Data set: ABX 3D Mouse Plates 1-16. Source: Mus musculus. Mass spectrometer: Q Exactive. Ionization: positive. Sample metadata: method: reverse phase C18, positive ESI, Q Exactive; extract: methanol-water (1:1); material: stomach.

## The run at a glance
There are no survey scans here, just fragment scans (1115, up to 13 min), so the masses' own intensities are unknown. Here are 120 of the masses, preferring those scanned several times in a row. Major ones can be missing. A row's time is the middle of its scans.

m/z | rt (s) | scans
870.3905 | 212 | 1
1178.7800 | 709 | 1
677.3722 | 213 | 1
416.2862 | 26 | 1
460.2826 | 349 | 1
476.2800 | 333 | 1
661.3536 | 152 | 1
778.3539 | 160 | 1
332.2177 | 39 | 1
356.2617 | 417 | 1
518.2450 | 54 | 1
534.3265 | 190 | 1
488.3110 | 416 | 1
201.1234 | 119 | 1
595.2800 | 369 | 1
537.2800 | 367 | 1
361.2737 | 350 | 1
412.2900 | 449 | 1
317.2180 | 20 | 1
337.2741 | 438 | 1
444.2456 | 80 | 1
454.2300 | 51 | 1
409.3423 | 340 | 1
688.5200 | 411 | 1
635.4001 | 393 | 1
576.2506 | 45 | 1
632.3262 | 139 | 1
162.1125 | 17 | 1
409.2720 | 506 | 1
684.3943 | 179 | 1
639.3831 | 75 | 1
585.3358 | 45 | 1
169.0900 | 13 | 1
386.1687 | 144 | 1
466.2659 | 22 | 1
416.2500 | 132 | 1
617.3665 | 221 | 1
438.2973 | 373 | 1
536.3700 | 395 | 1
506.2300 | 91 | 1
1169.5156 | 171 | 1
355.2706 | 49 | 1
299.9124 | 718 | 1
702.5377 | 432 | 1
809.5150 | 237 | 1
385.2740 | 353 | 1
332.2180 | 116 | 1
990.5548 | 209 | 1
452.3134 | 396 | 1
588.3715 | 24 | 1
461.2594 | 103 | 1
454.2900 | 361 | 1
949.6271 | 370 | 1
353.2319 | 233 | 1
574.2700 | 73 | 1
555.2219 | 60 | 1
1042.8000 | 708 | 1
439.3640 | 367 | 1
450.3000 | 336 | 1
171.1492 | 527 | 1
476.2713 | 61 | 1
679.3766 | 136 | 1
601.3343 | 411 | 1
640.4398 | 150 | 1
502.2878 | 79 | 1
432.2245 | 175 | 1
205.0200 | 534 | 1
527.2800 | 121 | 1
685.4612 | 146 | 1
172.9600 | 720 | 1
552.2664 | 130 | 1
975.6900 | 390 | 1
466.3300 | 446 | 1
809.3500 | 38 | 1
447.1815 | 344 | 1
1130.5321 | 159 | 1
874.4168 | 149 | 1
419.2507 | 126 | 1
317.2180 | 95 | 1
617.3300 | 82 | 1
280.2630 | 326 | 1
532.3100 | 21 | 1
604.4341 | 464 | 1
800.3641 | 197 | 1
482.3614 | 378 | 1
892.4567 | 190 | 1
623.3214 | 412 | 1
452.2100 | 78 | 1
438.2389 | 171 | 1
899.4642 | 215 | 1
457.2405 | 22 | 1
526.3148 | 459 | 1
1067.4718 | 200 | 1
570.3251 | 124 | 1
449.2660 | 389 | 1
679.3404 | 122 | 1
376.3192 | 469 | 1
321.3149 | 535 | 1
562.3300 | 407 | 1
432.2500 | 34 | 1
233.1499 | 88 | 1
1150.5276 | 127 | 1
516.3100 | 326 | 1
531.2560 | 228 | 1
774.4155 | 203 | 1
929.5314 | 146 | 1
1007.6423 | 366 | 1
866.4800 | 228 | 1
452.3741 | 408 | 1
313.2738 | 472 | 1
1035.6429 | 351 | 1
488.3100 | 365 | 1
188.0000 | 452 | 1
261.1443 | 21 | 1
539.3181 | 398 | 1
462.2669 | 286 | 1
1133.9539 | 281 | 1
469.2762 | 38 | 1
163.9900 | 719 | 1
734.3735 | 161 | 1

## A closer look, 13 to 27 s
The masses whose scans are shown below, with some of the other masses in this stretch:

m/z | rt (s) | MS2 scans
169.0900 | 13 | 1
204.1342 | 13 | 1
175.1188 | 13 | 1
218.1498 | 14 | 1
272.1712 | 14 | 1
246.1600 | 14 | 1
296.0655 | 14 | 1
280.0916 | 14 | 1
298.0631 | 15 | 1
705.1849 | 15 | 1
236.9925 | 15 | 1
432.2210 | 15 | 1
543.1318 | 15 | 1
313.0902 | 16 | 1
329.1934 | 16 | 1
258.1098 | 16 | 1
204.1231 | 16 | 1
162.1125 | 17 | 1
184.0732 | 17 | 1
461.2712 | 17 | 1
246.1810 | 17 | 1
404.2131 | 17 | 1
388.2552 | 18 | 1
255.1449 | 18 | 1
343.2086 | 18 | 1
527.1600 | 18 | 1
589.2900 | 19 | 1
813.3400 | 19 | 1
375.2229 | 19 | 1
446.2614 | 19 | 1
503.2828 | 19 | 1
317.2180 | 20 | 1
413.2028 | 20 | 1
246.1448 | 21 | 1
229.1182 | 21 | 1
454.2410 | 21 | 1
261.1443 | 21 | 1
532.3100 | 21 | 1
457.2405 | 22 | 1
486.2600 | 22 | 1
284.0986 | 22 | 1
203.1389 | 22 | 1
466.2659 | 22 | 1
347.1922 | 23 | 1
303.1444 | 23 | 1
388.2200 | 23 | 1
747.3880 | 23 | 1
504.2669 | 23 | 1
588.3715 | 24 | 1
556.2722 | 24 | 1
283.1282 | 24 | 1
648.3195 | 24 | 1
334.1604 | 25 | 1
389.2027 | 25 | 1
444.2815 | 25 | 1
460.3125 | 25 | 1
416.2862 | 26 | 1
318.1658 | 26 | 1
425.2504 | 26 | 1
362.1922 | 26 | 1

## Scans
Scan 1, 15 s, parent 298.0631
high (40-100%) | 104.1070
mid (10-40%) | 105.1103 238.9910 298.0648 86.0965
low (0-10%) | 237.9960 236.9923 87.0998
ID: Fragments with one fitting formula: 86.0965 C5H12N+.

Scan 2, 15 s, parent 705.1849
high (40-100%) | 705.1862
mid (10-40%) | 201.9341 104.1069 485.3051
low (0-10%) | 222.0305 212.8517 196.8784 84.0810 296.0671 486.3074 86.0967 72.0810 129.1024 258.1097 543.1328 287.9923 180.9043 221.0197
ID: Fragments with one fitting formula: 104.1069 C5H14NO+, 86.0967 C5H12N+, 84.0810 C5H10N+, 72.0810 C4H10N+.

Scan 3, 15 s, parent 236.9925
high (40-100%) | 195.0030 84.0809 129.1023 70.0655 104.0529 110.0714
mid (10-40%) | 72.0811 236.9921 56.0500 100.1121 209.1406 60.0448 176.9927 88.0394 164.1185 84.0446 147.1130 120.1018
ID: Fragments with one fitting formula: 88.0394 C3H6NO2+, 84.0446 C4H6NO+, 56.0500 C3H6N+.

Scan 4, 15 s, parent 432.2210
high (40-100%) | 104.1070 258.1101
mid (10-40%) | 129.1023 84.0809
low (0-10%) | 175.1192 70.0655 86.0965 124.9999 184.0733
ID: Fragments with one fitting formula: 104.1070 C5H14NO+, 84.0809 C5H10N+, 70.0655 C4H8N+.

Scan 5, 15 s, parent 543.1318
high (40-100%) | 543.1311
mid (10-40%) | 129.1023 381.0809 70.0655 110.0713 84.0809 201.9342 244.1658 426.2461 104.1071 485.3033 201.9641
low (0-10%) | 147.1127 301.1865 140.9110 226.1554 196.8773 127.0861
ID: Mass differences fit C6H10O5 to 381.0809. Fragments with one fitting formula: 147.1127 C6H15N2O2+, 110.0713 C5H8N3+, 104.1071 C5H14NO+, 84.0809 C5H10N+, 70.0655 C4H8N+.

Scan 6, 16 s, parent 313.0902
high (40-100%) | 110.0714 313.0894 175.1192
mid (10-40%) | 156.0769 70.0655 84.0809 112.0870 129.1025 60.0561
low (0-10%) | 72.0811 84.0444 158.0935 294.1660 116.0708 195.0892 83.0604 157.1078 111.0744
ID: Fragments with one fitting formula: 157.1078 C6H13N4O+, 156.0769 C6H10N3O2+, 116.0708 C5H10NO2+, 112.0870 C5H10N3+, 110.0714 C5H8N3+, 84.0809 C5H10N+, 84.0444 C4H6NO+, 83.0604 C4H7N2+, 72.0811 C4H10N+, 70.0655 C4H8N+.

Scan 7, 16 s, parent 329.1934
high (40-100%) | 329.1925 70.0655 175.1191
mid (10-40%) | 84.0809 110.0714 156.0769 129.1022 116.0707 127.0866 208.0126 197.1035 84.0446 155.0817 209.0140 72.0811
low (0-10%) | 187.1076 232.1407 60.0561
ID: Likely formula C13H24N6O4 ([M+H]+, ion C13H25N6O4+). Class: Polypeptides.
Peak assignments:
- 70.0655: C4H8N+
- 72.0811: C4H10N+
- 84.0446: C4H6NO+
- 84.0809: C5H10N+
- 110.0714: C5H8N3+
- 116.0707: C5H10NO2+
- 127.0866: C6H11N2O+
- 155.0817: C7H11N2O2+
- 156.0769: C6H10N3O2+
- 175.1191: C6H15N4O2+
- 187.1076: C8H15N2O3+
- 197.1035: C8H13N4O2+
- 232.1407: C8H18N5O3+ (C5H7NO lost)
- 329.1925: C13H25N6O4+ (precursor)
Ranked candidates for C13H24N6O4 [M+H]+:
- H-Gly-Pro-Arg-OH, NCC(=O)N1CCCC1C(=O)NC(CCCN=C(N)N)C(=O)O 23%
- not listed 77%

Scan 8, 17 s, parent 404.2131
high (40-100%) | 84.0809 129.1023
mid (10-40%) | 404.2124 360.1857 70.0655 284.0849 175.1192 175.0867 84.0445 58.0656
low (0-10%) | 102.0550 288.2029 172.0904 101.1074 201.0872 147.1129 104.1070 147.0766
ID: Tentative composition C16H30N5O7+. This scan alone may not settle the call.
Peak assignments:
- 58.0656: C3H8N+
- 70.0655: C4H8N+
- 84.0445: C4H6NO+
- 84.0809: C5H10N+
- 101.1074: C5H13N2+
- 102.0550: C4H8NO2+
- 104.1070: C5H14NO+
- 147.0766: C5H11N2O3+
- 147.1129: C6H15N2O2+
- 175.0867: C10H11N2O+
- 175.1192: C6H15N4O2+
- 201.0872: C8H13N2O4+
- 288.2029: C12H26N5O3+
- 404.2124: C16H30N5O7+ (precursor)
Ranked candidates for C16H29N5O7 [M+H]+:
- CC(NC(=O)C(N)C(C)C)C(=O)NC(CCC(N)=O)C(=O)NC(CO)C(=O)O 9%
- CC(NC(=O)C(N)CCC(N)=O)C(=O)NC(C(=O)NC(CO)C(=O)O)C(C)C (in silico) 4%
- not listed 87%

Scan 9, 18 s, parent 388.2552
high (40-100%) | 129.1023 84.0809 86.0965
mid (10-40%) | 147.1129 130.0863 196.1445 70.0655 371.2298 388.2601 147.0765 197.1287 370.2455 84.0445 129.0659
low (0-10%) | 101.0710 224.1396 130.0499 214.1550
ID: Likely formula C17H33N5O5 ([M+H]+, ion C17H34N5O5+).
Peak assignments:
- 70.0655: C4H8N+
- 84.0445: C4H6NO+
- 84.0809: C5H10N+
- 86.0965: C5H12N+
- 101.0710: C4H9N2O+
- 129.0659: C5H9N2O2+
- 130.0499: C5H8NO3+
- 130.0863: C6H12NO2+
- 147.0765: C5H11N2O3+
- 147.1129: C6H15N2O2+
- 196.1445: C10H18N3O+
- 197.1287: C10H17N2O2+
- 214.1550: C10H20N3O2+
- 224.1396: C11H18N3O2+
- 370.2455: C17H32N5O4+ (H2O lost)
- 371.2298: C17H31N4O5+ (NH3 lost)
- 388.2601: C17H34N5O5+ (precursor)
Ranked candidates for C17H33N5O5 [M+H]+:
- glutaminylisoleucyllysine, CCC(C)C(NC(=O)C(N)CCC(N)=O)C(=O)NC(CCCCN)C(=O)O 16%
- glutaminylleucyllysine, CC(C)CC(NC(=O)C(N)CCC(N)=O)C(=O)NC(CCCCN)C(=O)O 14%
- not listed 70%

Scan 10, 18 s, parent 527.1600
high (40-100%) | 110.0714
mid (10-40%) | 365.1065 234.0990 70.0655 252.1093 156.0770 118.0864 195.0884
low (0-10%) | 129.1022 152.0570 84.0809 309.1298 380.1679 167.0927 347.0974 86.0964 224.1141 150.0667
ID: Mass differences fit C6H10O5 to 365.1065. Fragments with one fitting formula: 118.0864 C5H12NO2+, 110.0714 C5H8N3+, 86.0964 C5H12N+, 84.0809 C5H10N+, 70.0655 C4H8N+.

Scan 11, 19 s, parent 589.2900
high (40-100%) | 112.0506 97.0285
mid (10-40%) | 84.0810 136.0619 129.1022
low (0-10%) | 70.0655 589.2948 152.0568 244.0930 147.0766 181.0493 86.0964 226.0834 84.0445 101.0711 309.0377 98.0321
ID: Fragments with one fitting formula: 147.0766 C5H11N2O3+, 136.0619 C5H6N5+, 112.0506 C4H6N3O+, 97.0285 C5H5O2+, 84.0810 C5H10N+, 70.0655 C4H8N+.

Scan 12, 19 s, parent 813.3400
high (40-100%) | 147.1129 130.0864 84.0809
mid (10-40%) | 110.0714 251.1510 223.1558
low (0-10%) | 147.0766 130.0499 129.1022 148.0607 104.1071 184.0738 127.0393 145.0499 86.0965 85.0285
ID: Fragments with one fitting formula: 147.1129 C6H15N2O2+, 147.0766 C5H11N2O3+, 130.0864 C6H12NO2+, 130.0499 C5H8NO3+, 110.0714 C5H8N3+, 104.1071 C5H14NO+, 84.0809 C5H10N+.

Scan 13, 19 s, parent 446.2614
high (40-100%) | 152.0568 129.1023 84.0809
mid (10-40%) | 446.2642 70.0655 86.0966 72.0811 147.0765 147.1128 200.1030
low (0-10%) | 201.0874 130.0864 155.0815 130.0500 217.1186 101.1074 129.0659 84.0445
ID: Likely formula C19H35N5O7 ([M+H]+, ion C19H36N5O7+).
Peak assignments:
- 70.0655: C4H8N+
- 72.0811: C4H10N+
- 84.0445: C4H6NO+
- 84.0809: C5H10N+
- 86.0966: C5H12N+
- 101.1074: C5H13N2+
- 129.0659: C5H9N2O2+
- 130.0500: C5H8NO3+
- 130.0864: C6H12NO2+
- 147.0765: C5H11N2O3+
- 147.1128: C6H15N2O2+
- 152.0568: C5H6N5O+
- 155.0815: C7H11N2O2+
- 200.1030: C8H14N3O3+
- 201.0874: C8H13N2O4+
- 217.1186: C9H17N2O4+
- 446.2642: C19H36N5O7+ (precursor)

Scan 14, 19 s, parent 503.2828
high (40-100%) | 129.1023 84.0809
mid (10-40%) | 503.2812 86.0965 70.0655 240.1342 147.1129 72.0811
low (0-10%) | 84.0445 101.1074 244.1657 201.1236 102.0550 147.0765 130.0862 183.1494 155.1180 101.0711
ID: Tentative composition C21H39N6O8+. Another ion of the same compound would help confirm this.
Peak assignments:
- 70.0655: C4H8N+
- 72.0811: C4H10N+
- 84.0445: C4H6NO+
- 84.0809: C5H10N+
- 86.0965: C5H12N+
- 101.0711: C4H9N2O+
- 101.1074: C5H13N2+
- 102.0550: C4H8NO2+
- 130.0862: C6H12NO2+
- 147.0765: C5H11N2O3+
- 147.1129: C6H15N2O2+
- 155.1180: C8H15N2O+
- 183.1494: C10H19N2O+
- 201.1236: C9H17N2O3+
- 240.1342: C11H18N3O3+
- 244.1657: C11H22N3O3+
- 503.2812: C21H39N6O8+ (precursor)

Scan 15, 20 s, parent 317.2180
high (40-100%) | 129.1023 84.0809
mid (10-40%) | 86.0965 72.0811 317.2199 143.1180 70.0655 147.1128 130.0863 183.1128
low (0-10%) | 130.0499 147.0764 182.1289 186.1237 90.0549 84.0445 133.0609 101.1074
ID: Likely formula C14H28N4O4 ([M+H]+, ion C14H29N4O4+). Class: Polypeptides.
Peak assignments:
- 70.0655: C4H8N+
- 72.0811: C4H10N+
- 84.0445: C4H6NO+
- 84.0809: C5H10N+
- 86.0965: C5H12N+
- 90.0549: C3H8NO2+
- 101.1074: C5H13N2+
- 130.0499: C5H8NO3+
- 130.0863: C6H12NO2+
- 133.0609: C4H9N2O3+
- 143.1180: C7H15N2O+
- 147.0764: C5H11N2O3+
- 147.1128: C6H15N2O2+
- 182.1289: C9H16N3O+
- 183.1128: C9H15N2O2+
- 186.1237: C8H16N3O2+
- 317.2199: C14H29N4O4+ (precursor)
Ranked candidates for C14H28N4O4 [M+H]+:
- leucylglycyllysine, CC(C)CC(N)C(=O)NCC(=O)NC(CCCCN)C(=O)O 15%
- isoleucylglycyllysine, CCC(C)C(N)C(=O)NCC(=O)NC(CCCCN)C(=O)O 6%
- not listed 79%

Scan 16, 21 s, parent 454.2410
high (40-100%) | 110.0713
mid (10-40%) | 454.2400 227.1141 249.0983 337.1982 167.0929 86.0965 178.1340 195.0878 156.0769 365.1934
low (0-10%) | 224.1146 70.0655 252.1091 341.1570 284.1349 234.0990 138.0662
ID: Likely formula C19H31N7O6 ([M+H]+, ion C19H32N7O6+).
Peak assignments:
- 70.0655: C4H8N+
- 86.0965: C5H12N+
- 110.0713: C5H8N3+
- 138.0662: C6H8N3O+
- 156.0769: C6H10N3O2+
- 167.0929: C7H11N4O+
- 178.1340: C10H16N3+
- 195.0878: C8H11N4O2+
- 224.1146: C9H14N5O2+
- 227.1141: C9H15N4O3+
- 234.0990: C10H12N5O2+
- 249.0983: C11H13N4O3+
- 252.1091: C10H14N5O3+
- 284.1349: C11H18N5O4+
- 337.1982: C15H25N6O3+
- 341.1570: C13H21N6O5+
- 365.1934: C16H25N6O4+ (C3H7NO2 lost)
- 454.2400: C19H32N7O6+ (precursor)
Ranked candidates for C19H31N7O6 [M+H]+:
- CC(C)CC(N)C(=O)NCC(=O)NCC(=O)NC(Cc1cnc[nH]1)C(=O)NC(C)C(=O)O (in silico) 11%
- CCC(C)C(N)C(=O)NCC(=O)NCC(=O)NC(Cc1cnc[nH]1)C(=O)NC(C)C(=O)O (in silico) 3%
- not listed 86%

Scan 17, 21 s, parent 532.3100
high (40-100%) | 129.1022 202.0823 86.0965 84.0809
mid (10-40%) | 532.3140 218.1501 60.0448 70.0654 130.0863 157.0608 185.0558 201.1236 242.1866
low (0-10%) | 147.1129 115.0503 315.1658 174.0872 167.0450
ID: Tentative composition C22H42N7O8+.
Peak assignments:
- 60.0448: C2H6NO+
- 70.0654: C4H8N+
- 84.0809: C5H10N+
- 86.0965: C5H12N+
- 115.0503: C4H7N2O2+
- 130.0863: C6H12NO2+
- 147.1129: C6H15N2O2+
- 157.0608: C6H9N2O3+
- 167.0450: C7H7N2O3+
- 174.0872: C6H12N3O3+
- 185.0558: C7H9N2O4+
- 201.1236: C9H17N2O3+
- 202.0823: C7H12N3O4+
- 218.1501: C9H20N3O3+
- 242.1866: C12H24N3O2+
- 315.1658: C13H23N4O5+
- 532.3140: C22H42N7O8+ (precursor)

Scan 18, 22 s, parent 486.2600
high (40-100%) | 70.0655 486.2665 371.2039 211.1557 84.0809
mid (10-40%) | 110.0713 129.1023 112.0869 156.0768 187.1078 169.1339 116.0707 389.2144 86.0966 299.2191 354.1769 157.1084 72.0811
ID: Fragments with one fitting formula: 169.1339 C9H17N2O+, 157.1084 C6H13N4O+, 156.0768 C6H10N3O2+, 116.0707 C5H10NO2+, 112.0869 C5H10N3+, 110.0713 C5H8N3+, 86.0966 C5H12N+, 84.0809 C5H10N+, 72.0811 C4H10N+, 70.0655 C4H8N+.

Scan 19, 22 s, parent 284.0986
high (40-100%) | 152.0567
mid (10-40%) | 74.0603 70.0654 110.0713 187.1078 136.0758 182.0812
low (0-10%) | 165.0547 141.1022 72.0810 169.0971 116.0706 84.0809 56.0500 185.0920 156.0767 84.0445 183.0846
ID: Likely formula C10H13N5O5 ([M+H]+, ion C10H14N5O5+). Class: Purine nucleosides.
Peak assignments:
- 70.0654: C4H8N+
- 72.0810: C4H10N+
- 74.0603: C3H8NO+
- 110.0713: C5H8N3+
- 116.0706: C5H10NO2+
- 136.0758: C8H10NO+
- 141.1022: C7H13N2O+
- 152.0567: C5H6N5O+
- 169.0971: C8H13N2O2+
Ranked candidates for C10H13N5O5 [M+H]+:
- Guanosine, Nc1nc2c(ncn2C2OC(CO)C(O)C2O)c(=O)[nH]1 12%
- Crotonoside, Nc1nc(O)nc2c1ncn2C1OC(CO)C(O)C1O 3%
- not listed 85%

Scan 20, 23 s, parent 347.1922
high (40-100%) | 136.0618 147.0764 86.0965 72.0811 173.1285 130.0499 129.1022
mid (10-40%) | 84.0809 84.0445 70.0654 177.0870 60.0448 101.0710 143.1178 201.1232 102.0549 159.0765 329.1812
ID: Composition C14H27N4O6+; not identified further.
Peak assignments:
- 60.0448: C2H6NO+
- 70.0654: C4H8N+
- 72.0811: C4H10N+
- 84.0445: C4H6NO+
- 84.0809: C5H10N+
- 86.0965: C5H12N+
- 101.0710: C4H9N2O+
- 102.0549: C4H8NO2+
- 130.0499: C5H8NO3+
- 143.1178: C7H15N2O+
- 147.0764: C5H11N2O3+
- 159.0765: C6H11N2O3+
- 173.1285: C8H17N2O2+
- 177.0870: C6H13N2O4+
- 201.1232: C9H17N2O3+
- 329.1812: C14H25N4O5+ (H2O lost)

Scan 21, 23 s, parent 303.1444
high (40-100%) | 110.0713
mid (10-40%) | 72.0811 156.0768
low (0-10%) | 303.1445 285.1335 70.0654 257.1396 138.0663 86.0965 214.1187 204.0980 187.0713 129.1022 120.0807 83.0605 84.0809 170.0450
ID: Tentatively Histidinyl-Phenylalanine, NC(Cc1cnc[nH]1)C(=O)NC(Cc1ccccc1)C(=O)O or a related isomer (C15H18N4O3, [M+H]+). Class: Carboxylic acids and derivatives.
Peak assignments:
- 70.0654: C4H8N+
- 72.0811: C4H10N+
- 86.0965: C5H12N+
- 110.0713: C5H8N3+
- 138.0663: C6H8N3O+
- 156.0768: C6H10N3O2+
- 214.1187: C9H16N3O3+ (C6H3N lost)
- 257.1396: C14H17N4O+ (CH2O2 lost)
- 285.1335: C15H17N4O2+ (H2O lost)
- 303.1445: C15H19N4O3+ (precursor)
Ranked candidates for C15H18N4O3 [M+H]+:
- Histidinyl-Phenylalanine, NC(Cc1cnc[nH]1)C(=O)NC(Cc1ccccc1)C(=O)O 34%
- Phe-his, NC(Cc1ccccc1)C(=O)NC(Cc1cnc[nH]1)C(=O)O 5%
- not listed 61%

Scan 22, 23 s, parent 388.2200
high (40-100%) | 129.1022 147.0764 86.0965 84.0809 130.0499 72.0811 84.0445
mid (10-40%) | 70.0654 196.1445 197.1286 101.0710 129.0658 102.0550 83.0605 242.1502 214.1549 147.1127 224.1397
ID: Tentatively Gln-Leu-Gln, CC(C)CC(NC(=O)C(N)CCC(N)=O)C(=O)NC(CCC(N)=O)C(=O)O or a related isomer (C16H29N5O6, [M+H]+).
Peak assignments:
- 70.0654: C4H8N+
- 72.0811: C4H10N+
- 83.0605: C4H7N2+
- 84.0445: C4H6NO+
- 84.0809: C5H10N+
- 86.0965: C5H12N+
- 101.0710: C4H9N2O+
- 102.0550: C4H8NO2+
- 129.0658: C5H9N2O2+
- 130.0499: C5H8NO3+
- 147.0764: C5H11N2O3+
- 147.1127: C6H15N2O2+
- 196.1445: C10H18N3O+
- 197.1286: C10H17N2O2+
- 214.1549: C10H20N3O2+
- 224.1397: C11H18N3O2+
- 242.1502: C11H20N3O3+
Ranked candidates for C16H29N5O6 [M+H]+:
- Gln-Leu-Gln, CC(C)CC(NC(=O)C(N)CCC(N)=O)C(=O)NC(CCC(N)=O)C(=O)O 15%
- not listed 85%

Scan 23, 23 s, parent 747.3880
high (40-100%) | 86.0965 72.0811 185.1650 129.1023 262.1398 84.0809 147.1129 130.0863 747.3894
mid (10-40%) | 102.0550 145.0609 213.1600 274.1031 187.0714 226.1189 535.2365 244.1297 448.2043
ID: Tentatively CC(C)CC(NC(=O)C(N)C(C)C)C(=O)NC(CO)C(=O)NCC(=O)NC(CCC(=O)O)C(=O)NC(CC(=O)O)C(=O)NC(CCCCN)C(=O)O or a related isomer (C31H54N8O13, [M+H]+).
Peak assignments:
- 72.0811: C4H10N+
- 84.0809: C5H10N+
- 86.0965: C5H12N+
- 102.0550: C4H8NO2+
- 130.0863: C6H12NO2+
- 145.0609: C5H9N2O3+
- 147.1129: C6H15N2O2+
- 185.1650: C10H21N2O+
- 187.0714: C7H11N2O4+
- 213.1600: C11H21N2O2+
- 226.1189: C10H16N3O3+
- 262.1398: C10H20N3O5+
- 274.1031: C10H16N3O6+
- 747.3894: C31H55N8O13+ (precursor)
Ranked candidates for C31H54N8O13 [M+H]+:
- CC(C)CC(NC(=O)C(N)C(C)C)C(=O)NC(CO)C(=O)NCC(=O)NC(CCC(=O)O)C(=O)NC(CC(=O)O)C(=O)NC(CCCCN)C(=O)O 33%
- not listed 67%

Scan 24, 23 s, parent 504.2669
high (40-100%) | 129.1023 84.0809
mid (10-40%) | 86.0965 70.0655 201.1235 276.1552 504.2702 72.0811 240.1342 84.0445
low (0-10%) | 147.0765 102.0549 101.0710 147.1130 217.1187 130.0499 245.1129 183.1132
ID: Likely formula C21H37N5O9 ([M+H]+, ion C21H38N5O9+).
Peak assignments:
- 70.0655: C4H8N+
- 72.0811: C4H10N+
- 84.0445: C4H6NO+
- 84.0809: C5H10N+
- 86.0965: C5H12N+
- 101.0710: C4H9N2O+
- 102.0549: C4H8NO2+
- 130.0499: C5H8NO3+
- 147.0765: C5H11N2O3+
- 147.1130: C6H15N2O2+
- 183.1132: C9H15N2O2+
- 201.1235: C9H17N2O3+
- 217.1187: C9H17N2O4+
- 240.1342: C11H18N3O3+
- 245.1129: C10H17N2O5+
- 276.1552: C11H22N3O5+
- 504.2702: C21H38N5O9+ (precursor)

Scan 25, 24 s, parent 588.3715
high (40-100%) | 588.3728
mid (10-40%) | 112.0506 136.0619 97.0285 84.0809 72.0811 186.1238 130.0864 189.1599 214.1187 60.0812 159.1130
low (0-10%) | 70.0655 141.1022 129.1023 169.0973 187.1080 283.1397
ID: Fragments with one fitting formula: 169.0973 C8H13N2O2+, 159.1130 C7H15N2O2+, 136.0619 C5H6N5+, 130.0864 C6H12NO2+, 112.0506 C4H6N3O+, 97.0285 C5H5O2+, 84.0809 C5H10N+, 72.0811 C4H10N+, 70.0655 C4H8N+, 60.0812 C3H10N+.

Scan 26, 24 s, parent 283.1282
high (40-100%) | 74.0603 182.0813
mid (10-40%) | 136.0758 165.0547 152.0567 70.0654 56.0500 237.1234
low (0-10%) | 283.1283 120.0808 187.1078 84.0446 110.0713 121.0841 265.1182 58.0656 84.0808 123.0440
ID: Likely Thr-Tyr, CC(O)C(N)C(=O)NC(Cc1ccc(O)cc1)C(=O)O or a close isomer (C13H18N2O5, [M+H]+). Class: Carboxylic acids and derivatives.
Peak assignments:
- 56.0500: C3H6N+
- 70.0654: C4H8N+
- 74.0603: C3H8NO+
- 84.0446: C4H6NO+
- 120.0808: C8H10N+
- 136.0758: C8H10NO+
- 165.0547: C9H9O3+
- 182.0813: C9H12NO3+
- 187.1078: C8H15N2O3+ (C5H4O2 lost)
- 237.1234: C12H17N2O3+ (CH2O2 lost)
- 265.1182: C13H17N2O4+ (H2O lost)
- 283.1283: C13H19N2O5+ (precursor)

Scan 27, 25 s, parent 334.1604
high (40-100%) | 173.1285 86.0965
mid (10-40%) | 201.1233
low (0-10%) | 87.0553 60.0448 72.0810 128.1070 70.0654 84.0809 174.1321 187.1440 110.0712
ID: Likely formula C13H23N3O7 ([M+H]+, ion C13H24N3O7+). Class: Polypeptides.
Peak assignments:
- 60.0448: C2H6NO+
- 70.0654: C4H8N+
- 72.0810: C4H10N+
- 84.0809: C5H10N+
- 86.0965: C5H12N+
- 87.0553: C3H7N2O+
- 128.1070: C7H14NO+
- 173.1285: C8H17N2O2+
- 201.1233: C9H17N2O3+
Ranked candidates for C13H23N3O7 [M+H]+:
- Ser-Leu-Asp, CC(C)CC(NC(=O)C(N)CO)C(=O)NC(CC(=O)O)C(=O)O 11%
- Ser-Ile-Asp, CCC(C)C(NC(=O)C(N)CO)C(=O)NC(CC(=O)O)C(=O)O 3%
- not listed 86%

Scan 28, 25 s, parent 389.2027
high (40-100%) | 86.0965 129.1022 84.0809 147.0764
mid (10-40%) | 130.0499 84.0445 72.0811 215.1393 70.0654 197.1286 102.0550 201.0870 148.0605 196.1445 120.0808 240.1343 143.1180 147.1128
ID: Likely formula C16H28N4O7 ([M+H]+, ion C16H29N4O7+). This scan alone may not settle the call.
Peak assignments:
- 70.0654: C4H8N+
- 72.0811: C4H10N+
- 84.0445: C4H6NO+
- 84.0809: C5H10N+
- 86.0965: C5H12N+
- 102.0550: C4H8NO2+
- 120.0808: C8H10N+
- 130.0499: C5H8NO3+
- 143.1180: C7H15N2O+
- 147.0764: C5H11N2O3+
- 147.1128: C6H15N2O2+
- 148.0605: C5H10NO4+
- 196.1445: C10H18N3O+
- 197.1286: C10H17N2O2+
- 201.0870: C8H13N2O4+
- 215.1393: C10H19N2O3+
- 240.1343: C11H18N3O3+
Ranked candidates for C16H28N4O7 [M+H]+:
- Ile-Gln-Glu, CCC(C)C(N)C(=O)NC(CCC(N)=O)C(=O)NC(CCC(=O)O)C(=O)O 5%
- Leu-Gln-Glu, CC(C)CC(N)C(=O)NC(CCC(N)=O)C(=O)NC(CCC(=O)O)C(=O)O 4%
- Ile-Glu-Gln, CCC(C)C(N)C(=O)NC(CCC(=O)O)C(=O)NC(CCC(N)=O)C(=O)O 3%
- not listed 88%

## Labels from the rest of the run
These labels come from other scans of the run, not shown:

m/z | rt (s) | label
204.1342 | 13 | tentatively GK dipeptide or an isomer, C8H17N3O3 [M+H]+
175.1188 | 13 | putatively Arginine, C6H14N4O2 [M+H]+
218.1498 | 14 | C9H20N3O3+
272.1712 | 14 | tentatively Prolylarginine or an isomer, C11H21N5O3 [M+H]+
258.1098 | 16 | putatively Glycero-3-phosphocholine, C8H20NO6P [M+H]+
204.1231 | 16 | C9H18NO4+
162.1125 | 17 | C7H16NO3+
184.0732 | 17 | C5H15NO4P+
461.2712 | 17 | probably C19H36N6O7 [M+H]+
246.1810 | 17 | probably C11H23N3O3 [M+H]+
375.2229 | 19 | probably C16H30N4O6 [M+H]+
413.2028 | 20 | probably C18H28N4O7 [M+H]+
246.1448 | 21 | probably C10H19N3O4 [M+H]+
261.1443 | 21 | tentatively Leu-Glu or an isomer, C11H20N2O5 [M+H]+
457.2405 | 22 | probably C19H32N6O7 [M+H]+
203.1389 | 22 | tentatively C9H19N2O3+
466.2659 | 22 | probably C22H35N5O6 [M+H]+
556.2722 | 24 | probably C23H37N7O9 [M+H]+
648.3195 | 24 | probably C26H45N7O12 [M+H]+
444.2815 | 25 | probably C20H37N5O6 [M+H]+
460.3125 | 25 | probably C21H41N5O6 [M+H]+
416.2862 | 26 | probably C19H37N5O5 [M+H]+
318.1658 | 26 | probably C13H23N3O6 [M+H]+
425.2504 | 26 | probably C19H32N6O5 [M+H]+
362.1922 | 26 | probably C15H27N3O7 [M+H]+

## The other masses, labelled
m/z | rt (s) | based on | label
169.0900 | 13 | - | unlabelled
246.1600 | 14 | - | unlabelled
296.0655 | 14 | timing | probably [M+K]+ of the molecule that gives 258.1098 (putatively Glycero-3-phosphocholine)
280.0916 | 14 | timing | probably [M+Na]+ of the molecule that gives 258.1098 (putatively Glycero-3-phosphocholine)
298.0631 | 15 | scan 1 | unlabelled
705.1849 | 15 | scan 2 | unlabelled
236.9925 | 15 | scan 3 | unlabelled
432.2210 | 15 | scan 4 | unlabelled
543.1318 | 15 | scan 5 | unlabelled
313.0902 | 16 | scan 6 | unlabelled
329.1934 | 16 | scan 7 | probably C13H24N6O4 [M+H]+
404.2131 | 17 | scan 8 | tentatively C16H30N5O7+
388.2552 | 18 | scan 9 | probably C17H33N5O5 [M+H]+
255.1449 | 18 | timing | probably [M+H-NH3]+ of the molecule that gives 272.1712 (tentatively Prolylarginine or an isomer)
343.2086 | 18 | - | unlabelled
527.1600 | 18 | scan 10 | unlabelled
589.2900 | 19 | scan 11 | unlabelled
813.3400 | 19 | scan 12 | unlabelled
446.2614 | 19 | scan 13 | probably C19H35N5O7 [M+H]+
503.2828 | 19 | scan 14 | tentatively C21H39N6O8+
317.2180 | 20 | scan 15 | probably C14H28N4O4 [M+H]+
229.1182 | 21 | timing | probably [M+H-NH3]+ of the molecule that gives 246.1448 (C10H19N3O4)
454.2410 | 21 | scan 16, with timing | probably C19H31N7O6 [M+H]+, though it may just be [M+K]+ of the molecule that gives 416.2862 (C19H37N5O5)
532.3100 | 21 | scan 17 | tentatively C22H42N7O8+
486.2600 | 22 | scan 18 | unlabelled
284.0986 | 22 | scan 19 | probably C10H13N5O5 [M+H]+
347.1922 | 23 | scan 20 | C14H27N4O6+
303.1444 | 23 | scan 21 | tentatively Histidinyl-Phenylalanine or an isomer, C15H18N4O3 [M+H]+
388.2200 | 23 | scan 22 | tentatively Gln-Leu-Gln or an isomer, C16H29N5O6 [M+H]+
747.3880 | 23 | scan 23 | tentatively CC(C)CC(NC(=O)C(N)C(C)C)C(=O)NC(CO)C(=O)NCC(=O)NC(CCC(=O)O)C(=O)NC(CC(=O)O)C(=O)NC(CCCCN)C(=O)O or an isomer, C31H54N8O13 [M+H]+
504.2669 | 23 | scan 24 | probably C21H37N5O9 [M+H]+
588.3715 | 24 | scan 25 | unlabelled
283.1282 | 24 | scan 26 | likely Thr-Tyr or an isomer, C13H18N2O5 [M+H]+
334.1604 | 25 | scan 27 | probably C13H23N3O7 [M+H]+
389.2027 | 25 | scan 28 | probably C16H28N4O7 [M+H]+

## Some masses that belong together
- At 14 s, 2 masses probably come from one molecule, tentatively Prolylarginine or an isomer (C11H21N5O3): 272.1712 [M+H]+ and 255.1449 [M+H-NH3]+.
- At 16 s, 3 masses probably come from one molecule, putatively Glycero-3-phosphocholine (C8H20NO6P): 258.1098 [M+H]+, 280.0916 [M+Na]+ and 296.0655 [M+K]+.
- At 21 s, 2 masses probably come from one molecule, C10H19N3O4: 246.1448 [M+H]+ and 229.1182 [M+H-NH3]+.